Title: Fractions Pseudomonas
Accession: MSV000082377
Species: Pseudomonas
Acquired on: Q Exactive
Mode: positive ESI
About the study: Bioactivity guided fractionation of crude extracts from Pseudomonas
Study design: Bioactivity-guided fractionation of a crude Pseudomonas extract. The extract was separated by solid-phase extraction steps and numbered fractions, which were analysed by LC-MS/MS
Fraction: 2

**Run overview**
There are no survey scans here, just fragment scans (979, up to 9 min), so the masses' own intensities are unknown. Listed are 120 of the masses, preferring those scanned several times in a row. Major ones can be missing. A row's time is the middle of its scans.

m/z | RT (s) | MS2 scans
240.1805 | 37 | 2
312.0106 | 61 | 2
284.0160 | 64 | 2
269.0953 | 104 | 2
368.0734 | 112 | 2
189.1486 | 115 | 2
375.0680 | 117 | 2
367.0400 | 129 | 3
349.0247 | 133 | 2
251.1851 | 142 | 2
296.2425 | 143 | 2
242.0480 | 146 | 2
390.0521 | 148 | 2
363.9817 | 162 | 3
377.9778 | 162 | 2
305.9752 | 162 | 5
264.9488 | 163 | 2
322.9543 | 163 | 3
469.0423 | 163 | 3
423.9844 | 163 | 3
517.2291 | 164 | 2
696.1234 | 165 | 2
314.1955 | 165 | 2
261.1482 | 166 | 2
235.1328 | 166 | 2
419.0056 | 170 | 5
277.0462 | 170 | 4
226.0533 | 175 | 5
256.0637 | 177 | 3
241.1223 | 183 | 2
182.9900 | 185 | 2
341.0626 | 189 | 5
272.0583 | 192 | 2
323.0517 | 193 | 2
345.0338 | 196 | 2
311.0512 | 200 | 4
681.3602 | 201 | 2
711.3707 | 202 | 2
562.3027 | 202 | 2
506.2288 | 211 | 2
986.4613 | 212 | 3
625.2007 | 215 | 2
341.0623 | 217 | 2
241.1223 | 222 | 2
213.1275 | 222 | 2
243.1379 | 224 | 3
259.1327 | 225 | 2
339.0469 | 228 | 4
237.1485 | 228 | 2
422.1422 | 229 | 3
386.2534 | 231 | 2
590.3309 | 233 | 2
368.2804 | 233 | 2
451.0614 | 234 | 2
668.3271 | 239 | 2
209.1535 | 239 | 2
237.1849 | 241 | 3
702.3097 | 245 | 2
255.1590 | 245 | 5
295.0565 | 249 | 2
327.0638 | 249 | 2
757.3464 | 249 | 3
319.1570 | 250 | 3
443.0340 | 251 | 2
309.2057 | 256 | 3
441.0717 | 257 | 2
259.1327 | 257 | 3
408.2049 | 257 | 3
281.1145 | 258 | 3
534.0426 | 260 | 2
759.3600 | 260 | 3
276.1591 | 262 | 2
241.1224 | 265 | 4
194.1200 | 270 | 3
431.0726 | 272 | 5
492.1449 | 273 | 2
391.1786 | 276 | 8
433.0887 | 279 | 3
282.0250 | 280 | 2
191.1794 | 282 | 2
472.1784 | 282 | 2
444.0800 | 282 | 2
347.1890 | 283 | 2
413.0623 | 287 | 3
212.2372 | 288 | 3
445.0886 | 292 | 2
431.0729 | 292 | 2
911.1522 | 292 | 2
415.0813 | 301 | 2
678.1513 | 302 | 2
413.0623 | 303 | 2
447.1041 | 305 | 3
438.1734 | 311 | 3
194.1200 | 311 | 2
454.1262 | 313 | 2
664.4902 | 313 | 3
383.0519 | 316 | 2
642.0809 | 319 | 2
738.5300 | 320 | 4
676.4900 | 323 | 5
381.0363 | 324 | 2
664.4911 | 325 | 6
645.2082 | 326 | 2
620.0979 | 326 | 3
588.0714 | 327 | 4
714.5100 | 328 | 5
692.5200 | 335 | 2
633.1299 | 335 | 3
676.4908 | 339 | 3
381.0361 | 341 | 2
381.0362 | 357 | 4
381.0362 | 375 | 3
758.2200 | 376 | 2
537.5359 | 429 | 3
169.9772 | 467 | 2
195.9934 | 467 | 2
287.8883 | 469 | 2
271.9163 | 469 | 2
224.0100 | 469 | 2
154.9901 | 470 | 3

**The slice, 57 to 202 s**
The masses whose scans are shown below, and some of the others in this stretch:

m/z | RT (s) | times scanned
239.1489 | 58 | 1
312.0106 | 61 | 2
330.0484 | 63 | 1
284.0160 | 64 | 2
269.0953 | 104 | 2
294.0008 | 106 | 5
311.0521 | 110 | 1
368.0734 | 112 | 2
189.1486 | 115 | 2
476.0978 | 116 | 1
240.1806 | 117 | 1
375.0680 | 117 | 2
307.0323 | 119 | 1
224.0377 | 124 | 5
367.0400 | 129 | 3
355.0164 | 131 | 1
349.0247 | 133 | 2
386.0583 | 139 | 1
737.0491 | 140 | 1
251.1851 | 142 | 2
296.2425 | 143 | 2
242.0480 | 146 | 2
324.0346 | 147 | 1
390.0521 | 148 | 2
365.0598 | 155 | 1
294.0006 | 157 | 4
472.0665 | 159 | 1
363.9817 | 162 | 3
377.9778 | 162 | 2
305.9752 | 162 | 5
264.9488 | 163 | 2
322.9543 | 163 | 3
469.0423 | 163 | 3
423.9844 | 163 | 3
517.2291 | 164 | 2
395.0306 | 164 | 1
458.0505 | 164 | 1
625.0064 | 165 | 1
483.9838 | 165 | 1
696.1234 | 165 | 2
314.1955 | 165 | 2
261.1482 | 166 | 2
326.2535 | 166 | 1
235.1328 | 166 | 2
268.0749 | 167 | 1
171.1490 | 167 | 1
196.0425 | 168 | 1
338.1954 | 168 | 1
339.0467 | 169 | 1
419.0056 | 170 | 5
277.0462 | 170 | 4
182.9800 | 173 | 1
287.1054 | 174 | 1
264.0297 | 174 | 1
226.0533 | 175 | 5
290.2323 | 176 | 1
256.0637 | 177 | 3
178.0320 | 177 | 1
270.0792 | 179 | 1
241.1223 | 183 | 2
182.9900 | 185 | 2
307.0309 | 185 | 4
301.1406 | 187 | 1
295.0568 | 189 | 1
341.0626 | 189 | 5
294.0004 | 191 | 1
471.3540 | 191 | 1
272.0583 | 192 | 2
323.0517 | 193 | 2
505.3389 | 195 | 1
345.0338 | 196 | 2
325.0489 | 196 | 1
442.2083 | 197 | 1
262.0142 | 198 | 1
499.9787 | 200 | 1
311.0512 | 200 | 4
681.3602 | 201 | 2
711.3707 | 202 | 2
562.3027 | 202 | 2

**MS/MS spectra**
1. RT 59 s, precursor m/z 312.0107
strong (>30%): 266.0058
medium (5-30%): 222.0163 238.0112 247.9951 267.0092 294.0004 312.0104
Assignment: Precursor loses H2O to 294.0004, CH2O2 to 266.0058, CH2O2 + H2O to 247.9951, C2H2O3 to 238.0112. Tentative formulas, best first: C13H7NNaO7+ 0.59; C8H11NO10P+ 0.29. Top candidate: [M+Na]+ of C13H7NO7.

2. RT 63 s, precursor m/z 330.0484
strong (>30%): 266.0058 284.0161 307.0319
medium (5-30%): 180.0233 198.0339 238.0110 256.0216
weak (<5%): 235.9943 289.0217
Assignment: Probably not a sample metabolite as such: iron adduct ion, FeC8H20NO9+.

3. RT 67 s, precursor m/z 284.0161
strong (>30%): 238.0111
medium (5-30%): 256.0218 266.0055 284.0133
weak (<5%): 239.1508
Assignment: Precursor loses CO to 256.0218, CH2O2 to 238.0111. Tentative formulas, best first: C10H10N3O3S2+ 0.52; C7H11NO9P+ 0.24; C12H7NNaO6+ 0.12. Top candidate: [M+H]+ of C10H9N3O3S2. Assuming C10H10N3O3S2+: fragments: 266.0055 C10H8N3O2S2+, 256.0218 C9H10N3O2S2+, 238.0111 C9H8N3OS2+.

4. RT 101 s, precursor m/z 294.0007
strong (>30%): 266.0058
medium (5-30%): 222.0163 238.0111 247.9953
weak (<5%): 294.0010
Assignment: Precursor loses CO to 266.0058. Tentative formulas, best first: C11H8N3O3S2+ 0.63; C8H9NO9P+ 0.20; C10H9KNO7+ 0.09. Top candidate: [M+H]+ of C11H7N3O3S2. Assuming C11H8N3O3S2+: fragments: 266.0058 C10H8N3O2S2+, 247.9953 C10H6N3OS2+, 238.0111 C9H8N3OS2+, 222.0163 C9H8N3S2+.

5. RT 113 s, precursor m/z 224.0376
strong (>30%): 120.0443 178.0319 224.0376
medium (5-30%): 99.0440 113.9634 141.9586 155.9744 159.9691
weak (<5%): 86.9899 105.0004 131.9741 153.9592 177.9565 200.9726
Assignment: [M+H]+ of C10H9NO3S; best candidate, uncertain: Dihydroaeruginoic acid, O=C(O)C1CSC(c2ccccc2O)=N1. Class: Carboxylic acids and derivatives.
Ranked candidates for C10H9NO3S [M+H]+:
Dihydroaeruginoic acid, O=C(O)C1CSC(c2ccccc2O)=N1, p=0.54
something else, p=0.46
Annotated peaks:
86.9899: C3H3OS+
99.0440: C5H7O2+
105.0004: C3H5O2S+
113.9634: C3NO2S+
120.0443: C7H6NO+
131.9741: C3H2NO3S+
141.9586: C4NO3S+
178.0319: C9H8NOS+
224.0376: precursor

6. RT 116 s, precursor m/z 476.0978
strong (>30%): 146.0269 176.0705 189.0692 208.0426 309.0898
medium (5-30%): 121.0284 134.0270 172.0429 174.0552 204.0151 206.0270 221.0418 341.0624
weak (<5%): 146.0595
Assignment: C18H26N3O6S3+; most likely C18H25N3O6S3 as [M+H]+. No structure assigned.
Annotated peaks:
121.0284: C7H5O2+
134.0270: C4H8NO2S+
146.0269: C5H8NO2S+
172.0429: C7H10NO2S+
174.0552: C10H8NO2+
176.0705: C10H10NO2+
204.0151: C7H10NO2S2+
206.0270: C10H8NO2S+
208.0426: C10H10NO2S+
309.0898: C14H17N2O4S+
341.0624: C14H17N2O4S2+

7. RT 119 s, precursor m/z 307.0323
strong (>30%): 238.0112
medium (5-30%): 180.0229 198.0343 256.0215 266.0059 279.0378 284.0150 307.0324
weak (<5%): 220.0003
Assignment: Tentative formulas, best first: C9H12N2O8P+ 0.52. Top candidate: [M+H]+ of C9H11N2O8P. Assuming C9H12N2O8P+: fragments: 279.0378 C8H12N2O7P+, 266.0059 C7H9NO8P+, 238.0112 C6H9NO7P+.

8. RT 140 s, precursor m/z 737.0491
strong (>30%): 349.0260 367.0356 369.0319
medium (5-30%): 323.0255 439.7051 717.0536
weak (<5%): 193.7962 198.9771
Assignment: Tentative formulas, best first: C29H21O23+ 0.18.

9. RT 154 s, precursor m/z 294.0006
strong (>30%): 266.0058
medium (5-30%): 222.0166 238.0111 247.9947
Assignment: Precursor loses CO to 266.0058, CH2O2 to 247.9947. Tentative formulas, best first: C10H9KNO7+ 0.21.

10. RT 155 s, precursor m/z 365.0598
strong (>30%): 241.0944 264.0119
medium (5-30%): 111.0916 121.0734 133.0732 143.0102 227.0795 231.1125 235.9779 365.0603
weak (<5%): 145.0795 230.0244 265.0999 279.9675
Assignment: Ion formula probably C14H18N2NaO4S2+. This ion alone may not settle the call.
Annotated peaks:
111.0916: C6H11N2+
121.0734: C5H10N2Na+
133.0732: C6H10N2Na+
143.0102: C7H4NaO2+
145.0795: C6H13N2S+
227.0795: C11H12N2NaO2+
230.0244: C10H9NNaO2S+
231.1125: C13H15N2O2+
241.0944: C12H14N2NaO2+
264.0119: C10H11NNaO2S2+
265.0999: C13H17N2O2S+
365.0603: precursor

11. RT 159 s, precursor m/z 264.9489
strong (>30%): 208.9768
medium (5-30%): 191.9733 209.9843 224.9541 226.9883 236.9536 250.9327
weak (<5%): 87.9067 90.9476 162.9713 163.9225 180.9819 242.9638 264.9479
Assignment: Probably not a sample metabolite as such: iron adduct ion, FeC9H7NO3S+.

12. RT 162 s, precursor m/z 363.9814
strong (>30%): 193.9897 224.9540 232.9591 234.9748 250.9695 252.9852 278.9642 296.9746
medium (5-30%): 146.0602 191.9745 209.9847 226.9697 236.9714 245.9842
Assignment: Reads as inorganic or metal-containing ion.

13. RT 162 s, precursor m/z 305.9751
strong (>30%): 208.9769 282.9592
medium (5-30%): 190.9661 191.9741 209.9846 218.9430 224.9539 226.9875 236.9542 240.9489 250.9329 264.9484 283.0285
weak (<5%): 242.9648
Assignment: Reads as inorganic or metal-containing ion.

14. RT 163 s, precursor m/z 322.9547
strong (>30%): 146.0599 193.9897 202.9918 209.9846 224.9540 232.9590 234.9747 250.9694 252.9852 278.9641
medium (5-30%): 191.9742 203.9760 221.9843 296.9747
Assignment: Reads as inorganic or metal-containing ion.

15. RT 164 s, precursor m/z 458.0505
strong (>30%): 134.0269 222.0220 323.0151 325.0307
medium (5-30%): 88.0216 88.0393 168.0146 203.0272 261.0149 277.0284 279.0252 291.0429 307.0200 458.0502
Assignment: C17H20N3O6S3+; most likely C17H19N3O6S3 as [M+H]+. No structure assigned. Class: Carboxylic acids and derivatives.
Annotated peaks:
88.0216: C3H6NS+
88.0393: C3H6NO2+
134.0269: C4H8NO2S+
168.0146: C4H10NO2S2+
203.0272: C10H7N2OS+
222.0220: C10H8NO3S+
261.0149: C12H9N2OS2+
277.0284: C12H9N2O4S+
279.0252: C12H11N2O2S2+
291.0429: C13H11N2O4S+
307.0200: C13H11N2O3S2+
323.0151: C13H11N2O4S2+
325.0307: C13H13N2O4S2+
458.0502: precursor

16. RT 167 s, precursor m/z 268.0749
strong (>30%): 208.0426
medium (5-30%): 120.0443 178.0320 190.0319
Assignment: C11H14N3O3S+; most likely C11H13N3O3S as [M+H]+. No structure assigned.
Annotated peaks:
120.0443: C7H6NO+
178.0320: C9H8NOS+
190.0319: C10H8NOS+
208.0426: C10H10NO2S+

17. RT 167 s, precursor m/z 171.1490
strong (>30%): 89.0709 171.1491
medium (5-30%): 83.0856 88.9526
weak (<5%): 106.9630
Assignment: C9H19N2O+; most likely C9H18N2O as [M+H]+. No structure assigned.
Ranked candidates for C9H18N2O [M+H]+:
2-amino-N-cyclohexylpropanamide, CC(N)C(=O)NC1CCCCC1, p=0.08
2-(methylamino)-N-(1-methylcyclopentyl)acetamide, CNCC(=O)NC1(C)CCCC1, p=0.04
1-Cyclohexyl-3-ethylurea, CCNC(=O)NC1CCCCC1, p=0.04
something else, p=0.84
Annotated peaks:
83.0856: C6H11+
89.0709: C3H9N2O+
171.1491: precursor

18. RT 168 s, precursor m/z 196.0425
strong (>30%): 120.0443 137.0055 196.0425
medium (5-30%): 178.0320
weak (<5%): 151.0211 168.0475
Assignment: Ion formula probably C9H10NO2S+.
Ranked candidates for C9H9NO2S [M+H]+:
Oc1ccccc1C1=NC(O)CS1 (in silico), p=0.17
something else, p=0.83
Annotated peaks:
120.0443: C7H6NO+
137.0055: C7H5OS+
151.0211: C8H7OS+
178.0320: C9H8NOS+
196.0425: precursor

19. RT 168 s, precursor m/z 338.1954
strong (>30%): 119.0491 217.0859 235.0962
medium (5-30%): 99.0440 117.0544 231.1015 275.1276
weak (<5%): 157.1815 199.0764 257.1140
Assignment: By mass alone: 117.0544 C5H9O3+, 99.0440 C5H7O2+. Tentative formulas, best first: C18H28NO5+ 0.27.

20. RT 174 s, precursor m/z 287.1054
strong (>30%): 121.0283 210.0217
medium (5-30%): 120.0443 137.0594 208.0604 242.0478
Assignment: Tentative formulas, best first: C12H19N2O4S+ 0.59. Top candidate: [M+H]+ of C12H18N2O4S. Assuming C12H19N2O4S+: fragment formulas: 242.0478 C10H12NO4S+, 210.0217 C9H8NO3S+, 208.0604 C10H10NO4+, 137.0594 C8H9O2+, 121.0283 C7H5O2+, 120.0443 C7H6NO+.

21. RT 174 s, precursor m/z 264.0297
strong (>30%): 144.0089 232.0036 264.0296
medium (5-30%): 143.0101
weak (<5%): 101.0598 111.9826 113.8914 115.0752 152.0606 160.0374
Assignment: Precursor loses CH4O to 232.0036. Tentative formulas, best first: C10H11NNaO4S+ 0.17.

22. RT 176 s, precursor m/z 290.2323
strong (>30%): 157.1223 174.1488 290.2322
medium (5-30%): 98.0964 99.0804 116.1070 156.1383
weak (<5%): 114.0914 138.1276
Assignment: C15H32NO4+; most likely C15H31NO4 as [M+H]+. No structure assigned.
Annotated peaks:
98.0964: C6H12N+
99.0804: C6H11O+
116.1070: C6H14NO+
156.1383: C9H18NO+
157.1223: C9H17O2+
174.1488: C9H20NO2+
290.2322: precursor

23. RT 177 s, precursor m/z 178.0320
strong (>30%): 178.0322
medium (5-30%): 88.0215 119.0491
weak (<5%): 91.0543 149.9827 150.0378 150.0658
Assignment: Ion formula probably C9H8NOS+.
Annotated peaks:
91.0543: C7H7+
119.0491: C8H7O+
150.0378: C8H8NS+
178.0322: precursor

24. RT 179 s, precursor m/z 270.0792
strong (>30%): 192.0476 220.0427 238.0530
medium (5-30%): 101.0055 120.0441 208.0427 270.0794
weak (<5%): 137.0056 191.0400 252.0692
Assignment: C12H16NO4S+; most likely C12H15NO4S as [M+H]+. No structure assigned.
Annotated peaks:
101.0055: C4H5OS+
120.0441: C7H6NO+
192.0476: C10H10NOS+
208.0427: C10H10NO2S+
220.0427: C11H10NO2S+
238.0530: C11H12NO3S+
270.0794: precursor

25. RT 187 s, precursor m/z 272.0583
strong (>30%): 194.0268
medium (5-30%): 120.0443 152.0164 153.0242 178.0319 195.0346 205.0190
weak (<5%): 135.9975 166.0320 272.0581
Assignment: Tentative formulas, best first: C11H14NO5S+ 0.88. Top candidate: [M+H]+ of C11H13NO5S. Assuming C11H14NO5S+: fragment formulas: 194.0268 C9H8NO2S+, 178.0319 C9H8NOS+, 152.0164 C7H6NOS+, 120.0443 C7H6NO+.

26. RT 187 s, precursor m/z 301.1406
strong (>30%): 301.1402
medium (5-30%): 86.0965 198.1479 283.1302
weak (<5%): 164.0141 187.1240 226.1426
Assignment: Precursor loses H2O to 283.1302. By mass alone: 86.0965 C5H12N+. Commonly read as 86.0965 (leucine or isoleucine immonium), though other structures fit.

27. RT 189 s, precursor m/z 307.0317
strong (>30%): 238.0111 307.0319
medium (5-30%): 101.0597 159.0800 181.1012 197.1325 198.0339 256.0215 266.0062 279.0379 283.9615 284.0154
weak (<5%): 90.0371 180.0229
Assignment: By mass alone: 101.0597 C5H9O2+. Tentative formulas, best first: C12H11N4O2S2+ 0.38.

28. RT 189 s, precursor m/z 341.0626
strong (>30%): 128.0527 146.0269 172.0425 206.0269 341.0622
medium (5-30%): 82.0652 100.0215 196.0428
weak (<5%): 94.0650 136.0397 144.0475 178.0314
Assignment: C14H17N2O4S2+; most likely C14H16N2O4S2 as [M+H]+. No structure assigned. Class: Carboxylic acids and derivatives.
Annotated peaks:
82.0652: C5H8N+
100.0215: C4H6NS+
128.0527: C6H10NS+
146.0269: C5H8NO2S+
172.0425: C7H10NO2S+
196.0428: C9H10NO2S+
206.0269: C10H8NO2S+
341.0622: precursor

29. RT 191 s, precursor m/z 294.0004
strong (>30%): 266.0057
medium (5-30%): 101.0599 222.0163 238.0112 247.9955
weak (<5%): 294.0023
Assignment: Precursor loses CO to 266.0057. Tentative formulas, best first: C11H8N3O3S2+ 0.83; C8H9NO9P+ 0.09. Top candidate: [M+H]+ of C11H7N3O3S2. Assuming C11H8N3O3S2+: peaks explained: 266.0057 C10H8N3O2S2+, 247.9955 C10H6N3OS2+, 238.0112 C9H8N3OS2+, 222.0163 C9H8N3S2+.

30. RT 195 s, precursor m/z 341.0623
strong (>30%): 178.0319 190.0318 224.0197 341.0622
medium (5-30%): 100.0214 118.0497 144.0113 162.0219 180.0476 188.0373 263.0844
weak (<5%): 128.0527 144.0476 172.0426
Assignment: C14H17N2O4S2+; most likely C14H16N2O4S2 as [M+H]+. No structure assigned. Class: Carboxylic acids and derivatives.
Annotated peaks:
100.0214: C4H6NS+
118.0497: C4H8NO3+
144.0113: C5H6NO2S+
162.0219: C5H8NO3S+
178.0319: C9H8NOS+
180.0476: C9H10NOS+
188.0373: C7H10NO3S+
190.0318: C10H8NOS+
224.0197: C10H10NOS2+
263.0844: C13H15N2O2S+
341.0622: precursor

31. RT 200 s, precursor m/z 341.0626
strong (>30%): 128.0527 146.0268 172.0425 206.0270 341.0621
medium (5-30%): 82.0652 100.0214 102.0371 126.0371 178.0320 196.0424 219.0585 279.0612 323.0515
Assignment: C14H17N2O4S2+; most likely C14H16N2O4S2 as [M+H]+. No structure assigned. Class: Carboxylic acids and derivatives.
Annotated peaks:
82.0652: C5H8N+
100.0214: C4H6NS+
102.0371: C4H8NS+
126.0371: C6H8NS+
128.0527: C6H10NS+
146.0268: C5H8NO2S+
172.0425: C7H10NO2S+
178.0320: C9H8NOS+
196.0424: C9H10NO2S+
206.0270: C10H8NO2S+
219.0585: C11H11N2OS+
279.0612: C13H15N2OS2+
323.0515: C14H15N2O3S2+
341.0621: precursor

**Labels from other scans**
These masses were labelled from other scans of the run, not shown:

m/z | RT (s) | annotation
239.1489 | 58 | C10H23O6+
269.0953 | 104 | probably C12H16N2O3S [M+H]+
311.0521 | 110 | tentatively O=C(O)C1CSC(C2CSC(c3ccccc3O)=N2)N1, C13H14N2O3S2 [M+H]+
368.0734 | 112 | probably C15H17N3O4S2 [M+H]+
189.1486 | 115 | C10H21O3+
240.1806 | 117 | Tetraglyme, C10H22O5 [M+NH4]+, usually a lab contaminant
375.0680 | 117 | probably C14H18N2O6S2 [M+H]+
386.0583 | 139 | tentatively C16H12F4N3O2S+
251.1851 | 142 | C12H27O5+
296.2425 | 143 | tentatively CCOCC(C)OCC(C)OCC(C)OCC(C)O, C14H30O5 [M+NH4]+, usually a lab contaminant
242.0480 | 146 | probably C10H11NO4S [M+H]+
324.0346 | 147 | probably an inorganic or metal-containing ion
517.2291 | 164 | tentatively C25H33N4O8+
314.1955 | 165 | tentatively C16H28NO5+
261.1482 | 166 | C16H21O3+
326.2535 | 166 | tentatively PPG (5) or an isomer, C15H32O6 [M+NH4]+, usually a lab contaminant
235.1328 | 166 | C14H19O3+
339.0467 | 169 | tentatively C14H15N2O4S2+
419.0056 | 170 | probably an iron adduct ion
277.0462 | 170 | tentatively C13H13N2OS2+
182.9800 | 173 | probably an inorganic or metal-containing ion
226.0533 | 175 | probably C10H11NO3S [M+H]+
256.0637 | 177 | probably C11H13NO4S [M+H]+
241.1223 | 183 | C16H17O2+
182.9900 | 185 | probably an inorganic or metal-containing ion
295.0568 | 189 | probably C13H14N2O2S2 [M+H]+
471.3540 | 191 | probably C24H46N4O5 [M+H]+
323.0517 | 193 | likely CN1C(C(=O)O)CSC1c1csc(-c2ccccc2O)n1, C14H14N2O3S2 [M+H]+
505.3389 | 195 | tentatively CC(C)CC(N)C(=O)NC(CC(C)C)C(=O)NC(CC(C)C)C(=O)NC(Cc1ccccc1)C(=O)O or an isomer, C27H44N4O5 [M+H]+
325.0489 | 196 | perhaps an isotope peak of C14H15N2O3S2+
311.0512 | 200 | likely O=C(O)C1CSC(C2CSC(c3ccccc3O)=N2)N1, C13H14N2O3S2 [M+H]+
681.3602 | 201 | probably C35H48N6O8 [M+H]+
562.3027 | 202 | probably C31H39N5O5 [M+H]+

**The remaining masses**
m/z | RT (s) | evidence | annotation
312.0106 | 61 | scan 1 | unknown
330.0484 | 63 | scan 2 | probably an iron adduct ion
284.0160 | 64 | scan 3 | unknown
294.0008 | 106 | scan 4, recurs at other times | unknown (perhaps background, or a peak's tail)
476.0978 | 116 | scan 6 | probably C18H25N3O6S3 [M+H]+
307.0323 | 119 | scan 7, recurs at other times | unknown (perhaps background, or a peak's tail)
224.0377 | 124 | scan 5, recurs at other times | tentatively Dihydroaeruginoic acid, C10H9NO3S [M+H]+ (perhaps background, or a peak's tail)
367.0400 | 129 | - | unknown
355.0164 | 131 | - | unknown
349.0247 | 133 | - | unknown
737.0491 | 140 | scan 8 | unknown
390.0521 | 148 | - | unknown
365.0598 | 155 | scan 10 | tentatively C14H18N2NaO4S2+
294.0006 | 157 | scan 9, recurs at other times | unknown (perhaps background, or a peak's tail)
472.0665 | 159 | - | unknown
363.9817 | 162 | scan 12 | probably an inorganic or metal-containing ion
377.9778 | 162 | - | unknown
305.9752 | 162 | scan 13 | probably an inorganic or metal-containing ion
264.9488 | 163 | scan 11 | probably an iron adduct ion
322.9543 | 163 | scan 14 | probably an inorganic or metal-containing ion
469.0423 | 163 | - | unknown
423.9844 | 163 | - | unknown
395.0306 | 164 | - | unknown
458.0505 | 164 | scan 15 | probably C17H19N3O6S3 [M+H]+
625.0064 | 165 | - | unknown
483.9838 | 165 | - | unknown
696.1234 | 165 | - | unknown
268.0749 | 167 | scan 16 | probably C11H13N3O3S [M+H]+
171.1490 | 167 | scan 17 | probably C9H18N2O [M+H]+
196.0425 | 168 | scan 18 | tentatively C9H10NO2S+
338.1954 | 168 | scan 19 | unknown
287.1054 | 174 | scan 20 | unknown
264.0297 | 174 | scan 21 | unknown
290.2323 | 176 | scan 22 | probably C15H31NO4 [M+H]+
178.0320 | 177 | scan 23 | tentatively C9H8NOS+
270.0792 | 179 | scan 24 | probably C12H15NO4S [M+H]+
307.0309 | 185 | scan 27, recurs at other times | unknown (perhaps background, or a peak's tail)
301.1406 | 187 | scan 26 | unknown
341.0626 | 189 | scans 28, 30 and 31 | probably C14H16N2O4S2 [M+H]+
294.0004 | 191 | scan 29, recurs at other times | unknown (perhaps background, or a peak's tail)
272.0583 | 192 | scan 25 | unknown
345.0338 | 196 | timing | probably [M+Na]+ of the molecule that gives 323.0517 (likely CN1C(C(=O)O)CSC1c1csc(-c2ccccc2O)n1)
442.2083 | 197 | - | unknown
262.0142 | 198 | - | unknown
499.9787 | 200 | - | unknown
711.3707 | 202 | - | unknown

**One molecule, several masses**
- At 193 s, 2 masses probably come from one molecule, likely CN1C(C(=O)O)CSC1c1csc(-c2ccccc2O)n1 (C14H14N2O3S2): 323.0517 [M+H]+ and 345.0338 [M+Na]+.